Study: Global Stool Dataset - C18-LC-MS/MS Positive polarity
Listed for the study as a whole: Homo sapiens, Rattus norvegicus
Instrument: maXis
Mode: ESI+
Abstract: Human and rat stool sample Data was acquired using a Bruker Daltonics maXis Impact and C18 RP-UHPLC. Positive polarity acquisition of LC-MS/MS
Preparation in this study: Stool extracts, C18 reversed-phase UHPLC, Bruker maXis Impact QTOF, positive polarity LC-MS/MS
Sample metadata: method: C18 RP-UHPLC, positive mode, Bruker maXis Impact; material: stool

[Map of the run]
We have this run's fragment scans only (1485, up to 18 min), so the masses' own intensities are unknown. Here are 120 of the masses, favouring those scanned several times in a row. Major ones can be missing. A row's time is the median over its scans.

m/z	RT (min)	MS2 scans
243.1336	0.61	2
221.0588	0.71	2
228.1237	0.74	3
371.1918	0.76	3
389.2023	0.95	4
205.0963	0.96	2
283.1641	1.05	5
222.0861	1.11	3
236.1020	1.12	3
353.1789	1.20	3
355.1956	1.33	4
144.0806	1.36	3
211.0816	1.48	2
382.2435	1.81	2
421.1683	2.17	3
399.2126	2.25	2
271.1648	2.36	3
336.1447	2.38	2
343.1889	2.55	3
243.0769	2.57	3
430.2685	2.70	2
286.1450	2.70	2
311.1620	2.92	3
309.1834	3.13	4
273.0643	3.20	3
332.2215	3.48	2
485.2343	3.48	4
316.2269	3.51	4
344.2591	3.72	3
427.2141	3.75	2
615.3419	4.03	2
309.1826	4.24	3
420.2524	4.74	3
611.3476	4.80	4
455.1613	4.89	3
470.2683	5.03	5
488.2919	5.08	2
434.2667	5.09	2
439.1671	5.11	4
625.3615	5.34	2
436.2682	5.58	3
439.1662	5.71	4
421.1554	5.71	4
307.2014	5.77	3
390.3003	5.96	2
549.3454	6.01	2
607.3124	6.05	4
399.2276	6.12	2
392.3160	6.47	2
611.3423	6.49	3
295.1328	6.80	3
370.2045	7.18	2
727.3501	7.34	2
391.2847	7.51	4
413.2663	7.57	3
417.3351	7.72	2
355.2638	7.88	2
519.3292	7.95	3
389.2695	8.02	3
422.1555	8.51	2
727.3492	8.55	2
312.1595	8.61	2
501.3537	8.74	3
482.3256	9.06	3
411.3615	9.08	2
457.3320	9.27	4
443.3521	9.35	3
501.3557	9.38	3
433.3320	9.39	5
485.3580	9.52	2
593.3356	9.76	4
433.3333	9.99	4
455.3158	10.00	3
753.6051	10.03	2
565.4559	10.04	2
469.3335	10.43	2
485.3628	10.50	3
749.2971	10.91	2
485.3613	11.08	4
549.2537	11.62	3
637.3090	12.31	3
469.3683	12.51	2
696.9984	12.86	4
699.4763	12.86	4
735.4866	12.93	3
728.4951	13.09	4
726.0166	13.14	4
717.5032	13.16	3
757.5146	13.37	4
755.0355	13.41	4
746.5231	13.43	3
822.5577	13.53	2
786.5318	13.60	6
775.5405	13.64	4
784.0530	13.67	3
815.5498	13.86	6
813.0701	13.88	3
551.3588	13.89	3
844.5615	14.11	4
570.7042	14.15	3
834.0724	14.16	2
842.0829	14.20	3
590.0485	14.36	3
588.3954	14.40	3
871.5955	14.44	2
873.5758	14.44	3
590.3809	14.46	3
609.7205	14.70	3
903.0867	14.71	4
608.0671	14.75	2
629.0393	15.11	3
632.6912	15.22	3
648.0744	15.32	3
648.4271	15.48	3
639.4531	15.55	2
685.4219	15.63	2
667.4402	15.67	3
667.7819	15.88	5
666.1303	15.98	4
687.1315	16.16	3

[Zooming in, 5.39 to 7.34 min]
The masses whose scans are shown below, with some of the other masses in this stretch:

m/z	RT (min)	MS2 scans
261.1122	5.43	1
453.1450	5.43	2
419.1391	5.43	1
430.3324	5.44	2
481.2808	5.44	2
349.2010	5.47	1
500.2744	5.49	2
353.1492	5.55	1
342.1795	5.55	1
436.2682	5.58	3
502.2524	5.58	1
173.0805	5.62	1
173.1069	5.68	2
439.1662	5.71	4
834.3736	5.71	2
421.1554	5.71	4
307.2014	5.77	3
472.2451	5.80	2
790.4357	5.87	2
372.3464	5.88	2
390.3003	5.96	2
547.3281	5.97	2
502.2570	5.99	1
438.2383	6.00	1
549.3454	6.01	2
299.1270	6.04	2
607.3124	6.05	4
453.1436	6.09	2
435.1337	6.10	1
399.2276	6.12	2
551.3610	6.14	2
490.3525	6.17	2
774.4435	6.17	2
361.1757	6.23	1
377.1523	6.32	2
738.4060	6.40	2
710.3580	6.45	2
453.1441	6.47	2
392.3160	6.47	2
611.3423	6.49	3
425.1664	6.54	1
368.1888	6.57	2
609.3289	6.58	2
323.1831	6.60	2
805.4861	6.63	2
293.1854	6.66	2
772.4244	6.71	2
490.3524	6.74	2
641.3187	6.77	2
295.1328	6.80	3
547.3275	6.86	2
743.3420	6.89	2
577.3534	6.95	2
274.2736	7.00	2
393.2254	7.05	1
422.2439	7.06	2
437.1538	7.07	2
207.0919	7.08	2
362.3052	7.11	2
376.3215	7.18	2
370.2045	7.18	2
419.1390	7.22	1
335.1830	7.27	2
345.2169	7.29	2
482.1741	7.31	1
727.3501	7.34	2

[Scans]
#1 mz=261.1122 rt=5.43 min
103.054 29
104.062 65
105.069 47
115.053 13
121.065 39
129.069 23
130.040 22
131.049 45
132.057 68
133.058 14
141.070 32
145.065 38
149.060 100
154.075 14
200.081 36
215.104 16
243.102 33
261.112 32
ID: Composition C15H17O4+; not identified further.
Fragment ions:
  103.054: C8H7+
  105.069: C8H9+
  115.053: C9H7+
  121.065: C8H9O+
  129.069: C10H9+
  131.049: C9H7O+
  141.070: C11H9+
  145.065: C10H9O+
  149.060: C9H9O2+
  243.102: C15H15O3+
  261.112: C15H17O4+ (precursor)

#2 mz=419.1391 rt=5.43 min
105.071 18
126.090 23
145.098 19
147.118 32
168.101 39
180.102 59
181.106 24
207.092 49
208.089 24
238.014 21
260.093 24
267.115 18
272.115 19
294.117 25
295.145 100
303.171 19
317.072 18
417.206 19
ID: Low-mass fragments fit 105.071 C8H9+. Tentative formulas, best first: C19H23N4O5S+ 0.20.

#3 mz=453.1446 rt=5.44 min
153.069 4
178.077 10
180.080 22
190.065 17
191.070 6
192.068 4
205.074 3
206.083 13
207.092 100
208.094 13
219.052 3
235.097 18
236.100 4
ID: Composition C22H22ClN6O3+; not identified further.
Fragment ions:
  153.069: C12H9+
  180.080: C13H10N+
  190.065: C14H8N+

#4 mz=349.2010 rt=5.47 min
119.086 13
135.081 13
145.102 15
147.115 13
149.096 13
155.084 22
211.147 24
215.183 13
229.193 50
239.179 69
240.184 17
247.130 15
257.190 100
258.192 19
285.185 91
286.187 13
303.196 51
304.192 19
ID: C20H29O5+; most likely C20H28O5 as [M+H]+. No structure assigned.
Fragment ions:
  119.086: C9H11+
  135.081: C9H11O+
  145.102: C11H13+
  149.096: C10H13O+
  211.147: C16H19+
  229.193: C17H25+
  239.179: C18H23+
  257.190: C18H25O+
  285.185: C19H25O2+
  303.196: C19H27O3+
Structure candidates for C20H28O5 [M+H]+, most likely first:
  Gibberellin A53, C=C1CC23CC1(O)CCC2C1(C)CCCC(C)(C(=O)O)C1C3C(=O)O: 14%
  C=C1CC23CC1CCC2C1(CO)CCCC(C)(C(=O)O)C1C3C(=O)O: 13%
  Gibberellin A14, C=C1CC23CC1CCC2C1(C)CCC(O)C(C)(C(=O)O)C1C3C(=O)O: 8%
  C=C1CC23CC1CCC2C1(C)CCCC(C)(C(=O)O)C1(O)C3C(=O)O: 4%
  none of these: 61%

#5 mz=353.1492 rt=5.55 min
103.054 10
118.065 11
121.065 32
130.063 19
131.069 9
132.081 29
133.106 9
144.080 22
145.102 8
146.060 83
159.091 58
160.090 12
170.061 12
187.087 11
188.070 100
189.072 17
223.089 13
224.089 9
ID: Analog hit: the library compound | O=C(CCc1ccccc1)NC(Cc1c[nH]c2ccccc12)C(=O)O | [M+H]+ | delta +15.9949 | +O. Ion C20H21N2O4+, neutral C20H20N2O4. The scaffold is a hypothesis.
Fragment ions:
  103.054: C8H7+
  118.065: C8H8N+
  121.065: C8H9O+
  132.081: C9H10N+
  144.080: C10H10N+
  146.060: C9H8NO+
  159.091: C10H11N2+
  170.061: C11H8NO+
  187.087: C11H11N2O+
  188.070: C11H10NO2+

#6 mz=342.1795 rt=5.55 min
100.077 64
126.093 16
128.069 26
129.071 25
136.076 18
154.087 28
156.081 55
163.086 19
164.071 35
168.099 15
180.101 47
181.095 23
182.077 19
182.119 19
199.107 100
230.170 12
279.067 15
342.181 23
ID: Low-mass fragments fit 156.081 C11H10N+, 129.071 C10H9+, 100.077 C5H10NO+.

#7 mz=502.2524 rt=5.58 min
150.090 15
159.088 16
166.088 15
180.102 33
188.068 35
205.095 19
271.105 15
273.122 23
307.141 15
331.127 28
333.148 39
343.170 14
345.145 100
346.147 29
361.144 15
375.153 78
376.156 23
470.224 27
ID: Neutral losses: CH4O to 470.224.

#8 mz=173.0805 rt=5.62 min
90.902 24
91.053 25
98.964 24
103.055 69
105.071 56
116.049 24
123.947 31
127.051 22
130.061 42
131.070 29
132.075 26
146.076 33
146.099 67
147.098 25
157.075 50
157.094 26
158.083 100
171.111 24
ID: Neutral losses: C2H2O to 131.070.

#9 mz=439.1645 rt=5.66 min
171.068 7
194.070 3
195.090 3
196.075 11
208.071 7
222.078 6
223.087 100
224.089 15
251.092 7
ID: C22H24ClN6O2+; most likely C22H23ClN6O2 as [M+H]+. No structure assigned.
Fragment ions:
  196.075: C13H10NO+

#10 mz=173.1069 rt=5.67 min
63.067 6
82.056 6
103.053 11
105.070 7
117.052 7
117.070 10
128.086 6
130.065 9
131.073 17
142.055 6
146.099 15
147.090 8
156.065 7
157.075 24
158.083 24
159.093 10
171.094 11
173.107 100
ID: Composition C11H13N2+; not identified further.

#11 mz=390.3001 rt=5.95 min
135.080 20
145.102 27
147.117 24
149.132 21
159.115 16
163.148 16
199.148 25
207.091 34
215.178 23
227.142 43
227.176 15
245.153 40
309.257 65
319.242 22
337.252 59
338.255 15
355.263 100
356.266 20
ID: Composition C24H40NO3+; not identified further. Likely class: Steroids and steroid derivatives.
Fragment ions:
  135.080: C9H11O+
  145.102: C11H13+
  147.117: C11H15+
  149.132: C11H17+
  159.115: C12H15+
  163.148: C12H19+
  199.148: C15H19+
  215.178: C16H23+
  245.153: C16H21O2+
  309.257: C23H33+
  319.242: C24H31+
  337.252: C24H33O+
  355.263: C24H35O2+
Structure candidates, most likely first:
  CC(CCC(=O)O)C1CCC2C3=CCC4CCCCC4(C)C3CC(=O)C21C as [M+NH4]+ (in silico): 7%
  CC(CCC(=O)O)C1CCC2C3CCC4CC(N)CCC4(C)C3CC(=O)C12C as [M+H]+ (in silico): 3%
  none of these: 90%

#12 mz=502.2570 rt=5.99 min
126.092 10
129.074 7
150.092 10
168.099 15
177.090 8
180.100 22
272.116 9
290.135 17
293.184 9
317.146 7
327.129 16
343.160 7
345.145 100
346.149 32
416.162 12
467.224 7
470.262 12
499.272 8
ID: Low-mass fragments fit 150.092 C9H12NO+, 126.092 C7H12NO+.

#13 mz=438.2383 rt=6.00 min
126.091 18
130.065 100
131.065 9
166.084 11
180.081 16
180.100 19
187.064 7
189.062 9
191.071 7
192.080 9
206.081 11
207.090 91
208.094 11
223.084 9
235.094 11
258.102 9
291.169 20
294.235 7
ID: Composition C25H32N3O4+; not identified further. This scan alone may not settle the call.
Fragment ions:
  126.091: C7H12NO+
  130.065: C9H8N+
  180.081: C13H10N+
  191.071: C11H11O3+
  192.080: C14H10N+
  206.081: C11H12NO3+
  207.090: C14H11N2+
  291.169: C16H23N2O3+

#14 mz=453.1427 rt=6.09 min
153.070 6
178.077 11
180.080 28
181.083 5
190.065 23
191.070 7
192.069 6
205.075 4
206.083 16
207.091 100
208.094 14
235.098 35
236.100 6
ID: Composition C22H22ClN6O3+; not identified further.
Fragment ions:
  153.070: C12H9+
  180.080: C13H10N+
  190.065: C14H8N+
  206.083: C11H12NO3+
  207.091: C14H11N2+

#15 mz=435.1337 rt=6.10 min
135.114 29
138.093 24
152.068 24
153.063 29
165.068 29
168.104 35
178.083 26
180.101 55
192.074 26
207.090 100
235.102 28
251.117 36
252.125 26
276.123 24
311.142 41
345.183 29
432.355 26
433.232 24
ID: Tentative composition C22H20ClN6O2+. Another ion of the same compound would help confirm this.

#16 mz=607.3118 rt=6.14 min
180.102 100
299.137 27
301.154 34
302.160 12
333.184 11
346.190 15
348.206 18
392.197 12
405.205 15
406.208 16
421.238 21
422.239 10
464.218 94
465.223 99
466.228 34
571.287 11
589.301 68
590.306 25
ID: C33H43N4O7+; most likely C33H42N4O7 as [M+H]+. No structure assigned. Likely class: Tetrapyrroles and derivatives.
Fragment ions:
  180.102: C10H14NO2+
  301.154: C17H21N2O3+
  333.184: C23H25O2+
  346.190: C22H24N3O+
  348.206: C22H26N3O+
  392.197: C23H26N3O3+
  405.205: C26H29O4+
  421.238: C27H33O4+
  465.223: C28H33O6+
  571.287: C33H39N4O5+
  589.301: C33H41N4O6+

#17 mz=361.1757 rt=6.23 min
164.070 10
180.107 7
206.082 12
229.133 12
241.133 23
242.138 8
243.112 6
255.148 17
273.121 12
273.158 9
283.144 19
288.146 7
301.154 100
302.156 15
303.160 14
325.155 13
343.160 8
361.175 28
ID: Tentative composition C19H25N2O5+.
Fragment ions:
  164.070: C9H10NO2+
  206.082: C11H12NO3+
  229.133: C14H17N2O+
  241.133: C15H17N2O+
  243.112: C14H15N2O2+
  255.148: C16H19N2O+
  273.121: C15H17N2O3+
  273.158: C16H21N2O2+
  283.144: C17H19N2O2+
  301.154: C17H21N2O3+
  325.155: C19H21N2O3+
  361.175: C19H25N2O5+ (precursor)

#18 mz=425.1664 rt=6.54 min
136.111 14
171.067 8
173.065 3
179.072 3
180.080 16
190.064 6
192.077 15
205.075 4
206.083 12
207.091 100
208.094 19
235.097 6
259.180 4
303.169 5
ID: Tentative formulas, best first: C18H25N4O8+ 0.09.

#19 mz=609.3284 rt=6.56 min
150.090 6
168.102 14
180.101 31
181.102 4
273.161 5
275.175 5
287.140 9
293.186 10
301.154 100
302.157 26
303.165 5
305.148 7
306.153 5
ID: Composition C33H45N4O7+; not identified further. Likely class: Tetrapyrroles and derivatives.
Fragment ions:
  150.090: C9H12NO+
  168.102: C9H14NO2+
  180.101: C10H14NO2+
  275.175: C16H23N2O2+
  293.186: C16H25N2O3+
  301.154: C17H21N2O3+
  303.165: C12H23N4O5+
  305.148: C16H21N2O4+
  306.153: C13H24NO7+

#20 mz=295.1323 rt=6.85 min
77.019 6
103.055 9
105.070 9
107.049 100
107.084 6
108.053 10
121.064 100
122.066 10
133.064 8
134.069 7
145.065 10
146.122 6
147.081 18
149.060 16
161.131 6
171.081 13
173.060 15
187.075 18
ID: Composition C19H19O3+; not identified further.
Fragment ions:
  103.055: C8H7+
  105.070: C8H9+
  107.049: C7H7O+
  107.084: C8H11+
  121.064: C8H9O+
  133.064: C9H9O+
  145.065: C10H9O+
  147.081: C10H11O+
  149.060: C9H9O2+
  171.081: C12H11O+
  173.060: C11H9O2+
  187.075: C12H11O2+

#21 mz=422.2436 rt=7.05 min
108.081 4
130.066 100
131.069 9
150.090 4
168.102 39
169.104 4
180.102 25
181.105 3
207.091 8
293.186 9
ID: C25H32N3O3+; most likely C25H31N3O3 as [M+H]+. No structure assigned.
Fragment ions:
  108.081: C7H10N+
  130.066: C9H8N+
  168.102: C9H14NO2+
  180.102: C10H14NO2+
  207.091: C14H11N2+
  293.186: C16H25N2O3+

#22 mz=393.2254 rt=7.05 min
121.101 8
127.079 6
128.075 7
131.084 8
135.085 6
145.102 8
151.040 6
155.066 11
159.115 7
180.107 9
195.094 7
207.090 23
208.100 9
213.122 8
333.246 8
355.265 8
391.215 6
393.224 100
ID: Low-mass fragments fit 145.102 C11H13+, 121.101 C9H13+.

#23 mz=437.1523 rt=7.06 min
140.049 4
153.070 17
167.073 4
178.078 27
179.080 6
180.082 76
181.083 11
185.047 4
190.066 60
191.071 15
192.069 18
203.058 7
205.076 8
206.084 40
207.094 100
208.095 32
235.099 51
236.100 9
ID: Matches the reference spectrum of Losartan carboxylic acid. Formula C22H21ClN6O2, ion [M+H]+, structure c1(-c2ccc(Cn3c(CCCC)nc(Cl)c3C(=O)O)cc2)ccccc1-c1nn[nH]n1. Compound class: Benzene and substituted derivatives.
Fragment ions:
  140.049: C10H6N+
  153.070: C12H9+
  180.082: C13H10N+
  190.066: C14H8N+
  205.076: C14H9N2+
  207.094: C13H16Cl+

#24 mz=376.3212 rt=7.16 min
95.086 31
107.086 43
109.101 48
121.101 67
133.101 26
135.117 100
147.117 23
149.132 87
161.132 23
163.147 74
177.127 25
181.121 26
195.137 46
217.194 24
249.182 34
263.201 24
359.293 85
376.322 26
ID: Composition C24H42NO2+; not identified further. Likely class: Steroids and steroid derivatives.
Fragment ions:
  95.086: C7H11+
  107.086: C8H11+
  109.101: C8H13+
  121.101: C9H13+
  133.101: C10H13+
  135.117: C10H15+
  147.117: C11H15+
  149.132: C11H17+
  161.132: C12H17+
  163.147: C12H19+
  177.127: C12H17O+
  181.121: C11H17O2+
  195.137: C12H19O2+
  217.194: C16H25+
  249.182: C16H25O2+
  263.201: C17H27O2+
  359.293: C24H39O2+
  376.322: C24H42NO2+ (precursor)

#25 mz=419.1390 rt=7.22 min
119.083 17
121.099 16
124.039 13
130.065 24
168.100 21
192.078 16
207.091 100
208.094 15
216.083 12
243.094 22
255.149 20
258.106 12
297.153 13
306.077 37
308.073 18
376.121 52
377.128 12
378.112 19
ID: Tentatively Losartan carboxylic acid, CCCCc1nc(Cl)c(C(=O)O)n1Cc1ccc(-c2ccccc2-c2nn[nH]n2)cc1 (C22H21ClN6O2, [M+H-H2O]+). Likely class: Benzene and substituted derivatives.
Fragment ions:
  130.065: C9H8N+
  207.091: C14H11N2+
  243.094: C16H16Cl+
  258.106: C16H17ClN+
  306.077: C18H13ClN3+
  377.128: C20H18ClN6+
  378.112: C20H17ClN5O+
Structure candidates for C22H21ClN6O2 [M+H-H2O]+, most likely first:
  Losartan carboxylic acid, CCCCc1nc(Cl)c(C(=O)O)n1Cc1ccc(-c2ccccc2-c2nn[nH]n2)cc1: 56%
  none of these: 44%

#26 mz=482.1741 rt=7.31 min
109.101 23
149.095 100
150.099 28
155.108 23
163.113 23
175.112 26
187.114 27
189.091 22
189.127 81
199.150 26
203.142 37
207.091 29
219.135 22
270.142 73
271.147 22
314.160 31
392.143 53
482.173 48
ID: Low-mass fragments fit 155.108 C9H15O2+, 109.101 C8H13+.

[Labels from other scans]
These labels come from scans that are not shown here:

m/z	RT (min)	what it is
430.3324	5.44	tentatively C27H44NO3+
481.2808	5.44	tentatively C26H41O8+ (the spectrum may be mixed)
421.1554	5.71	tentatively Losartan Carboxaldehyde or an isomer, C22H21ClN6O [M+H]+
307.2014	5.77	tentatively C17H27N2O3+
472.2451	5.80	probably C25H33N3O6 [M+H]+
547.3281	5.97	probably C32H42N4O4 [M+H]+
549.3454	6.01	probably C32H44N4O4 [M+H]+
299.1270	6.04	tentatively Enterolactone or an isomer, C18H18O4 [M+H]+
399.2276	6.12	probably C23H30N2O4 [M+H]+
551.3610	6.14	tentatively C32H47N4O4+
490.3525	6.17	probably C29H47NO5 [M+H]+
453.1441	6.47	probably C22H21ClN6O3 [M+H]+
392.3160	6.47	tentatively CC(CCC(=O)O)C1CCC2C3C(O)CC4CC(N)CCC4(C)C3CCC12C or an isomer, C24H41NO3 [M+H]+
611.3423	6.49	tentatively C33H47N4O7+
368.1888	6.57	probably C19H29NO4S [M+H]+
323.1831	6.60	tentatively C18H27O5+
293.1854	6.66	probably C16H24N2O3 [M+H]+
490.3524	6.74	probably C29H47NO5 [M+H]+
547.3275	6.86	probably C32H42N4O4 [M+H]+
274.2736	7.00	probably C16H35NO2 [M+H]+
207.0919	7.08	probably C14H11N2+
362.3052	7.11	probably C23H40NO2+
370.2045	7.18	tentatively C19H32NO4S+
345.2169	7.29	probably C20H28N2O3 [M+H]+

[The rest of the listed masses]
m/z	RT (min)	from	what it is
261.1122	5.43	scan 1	C15H17O4+
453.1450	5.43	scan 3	C22H22ClN6O3+
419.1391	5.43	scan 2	not assigned
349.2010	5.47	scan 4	probably C20H28O5 [M+H]+
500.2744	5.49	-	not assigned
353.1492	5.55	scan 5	probably C20H20N2O4 [M+H]+
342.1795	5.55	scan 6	not assigned
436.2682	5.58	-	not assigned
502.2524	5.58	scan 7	not assigned
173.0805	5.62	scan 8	not assigned
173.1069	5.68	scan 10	probably C11H13N2+
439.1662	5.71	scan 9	probably C22H23ClN6O2 [M+H]+
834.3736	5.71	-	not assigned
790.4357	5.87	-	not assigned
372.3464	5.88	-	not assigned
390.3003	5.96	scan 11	C24H40NO3+
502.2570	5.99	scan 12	not assigned
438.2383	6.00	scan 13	probably C25H32N3O4+
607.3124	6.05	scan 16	probably C33H42N4O7 [M+H]+
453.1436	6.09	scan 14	C22H22ClN6O3+
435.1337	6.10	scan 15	tentatively C22H20ClN6O2+
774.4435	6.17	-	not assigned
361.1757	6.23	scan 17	tentatively C19H25N2O5+
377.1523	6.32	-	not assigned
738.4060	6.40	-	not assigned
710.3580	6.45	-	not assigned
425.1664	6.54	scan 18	not assigned
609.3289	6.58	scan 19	C33H45N4O7+
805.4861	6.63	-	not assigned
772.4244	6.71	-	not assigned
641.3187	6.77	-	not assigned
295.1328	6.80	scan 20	C19H19O3+
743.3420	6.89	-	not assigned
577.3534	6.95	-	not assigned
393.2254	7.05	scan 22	not assigned
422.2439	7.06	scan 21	probably C25H31N3O3 [M+H]+
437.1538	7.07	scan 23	putatively Losartan carboxylic acid, C22H21ClN6O2 [M+H]+
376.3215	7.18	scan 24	C24H42NO2+
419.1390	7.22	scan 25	tentatively Losartan carboxylic acid, C22H21ClN6O2 [M+H-H2O]+
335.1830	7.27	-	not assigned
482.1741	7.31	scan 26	not assigned
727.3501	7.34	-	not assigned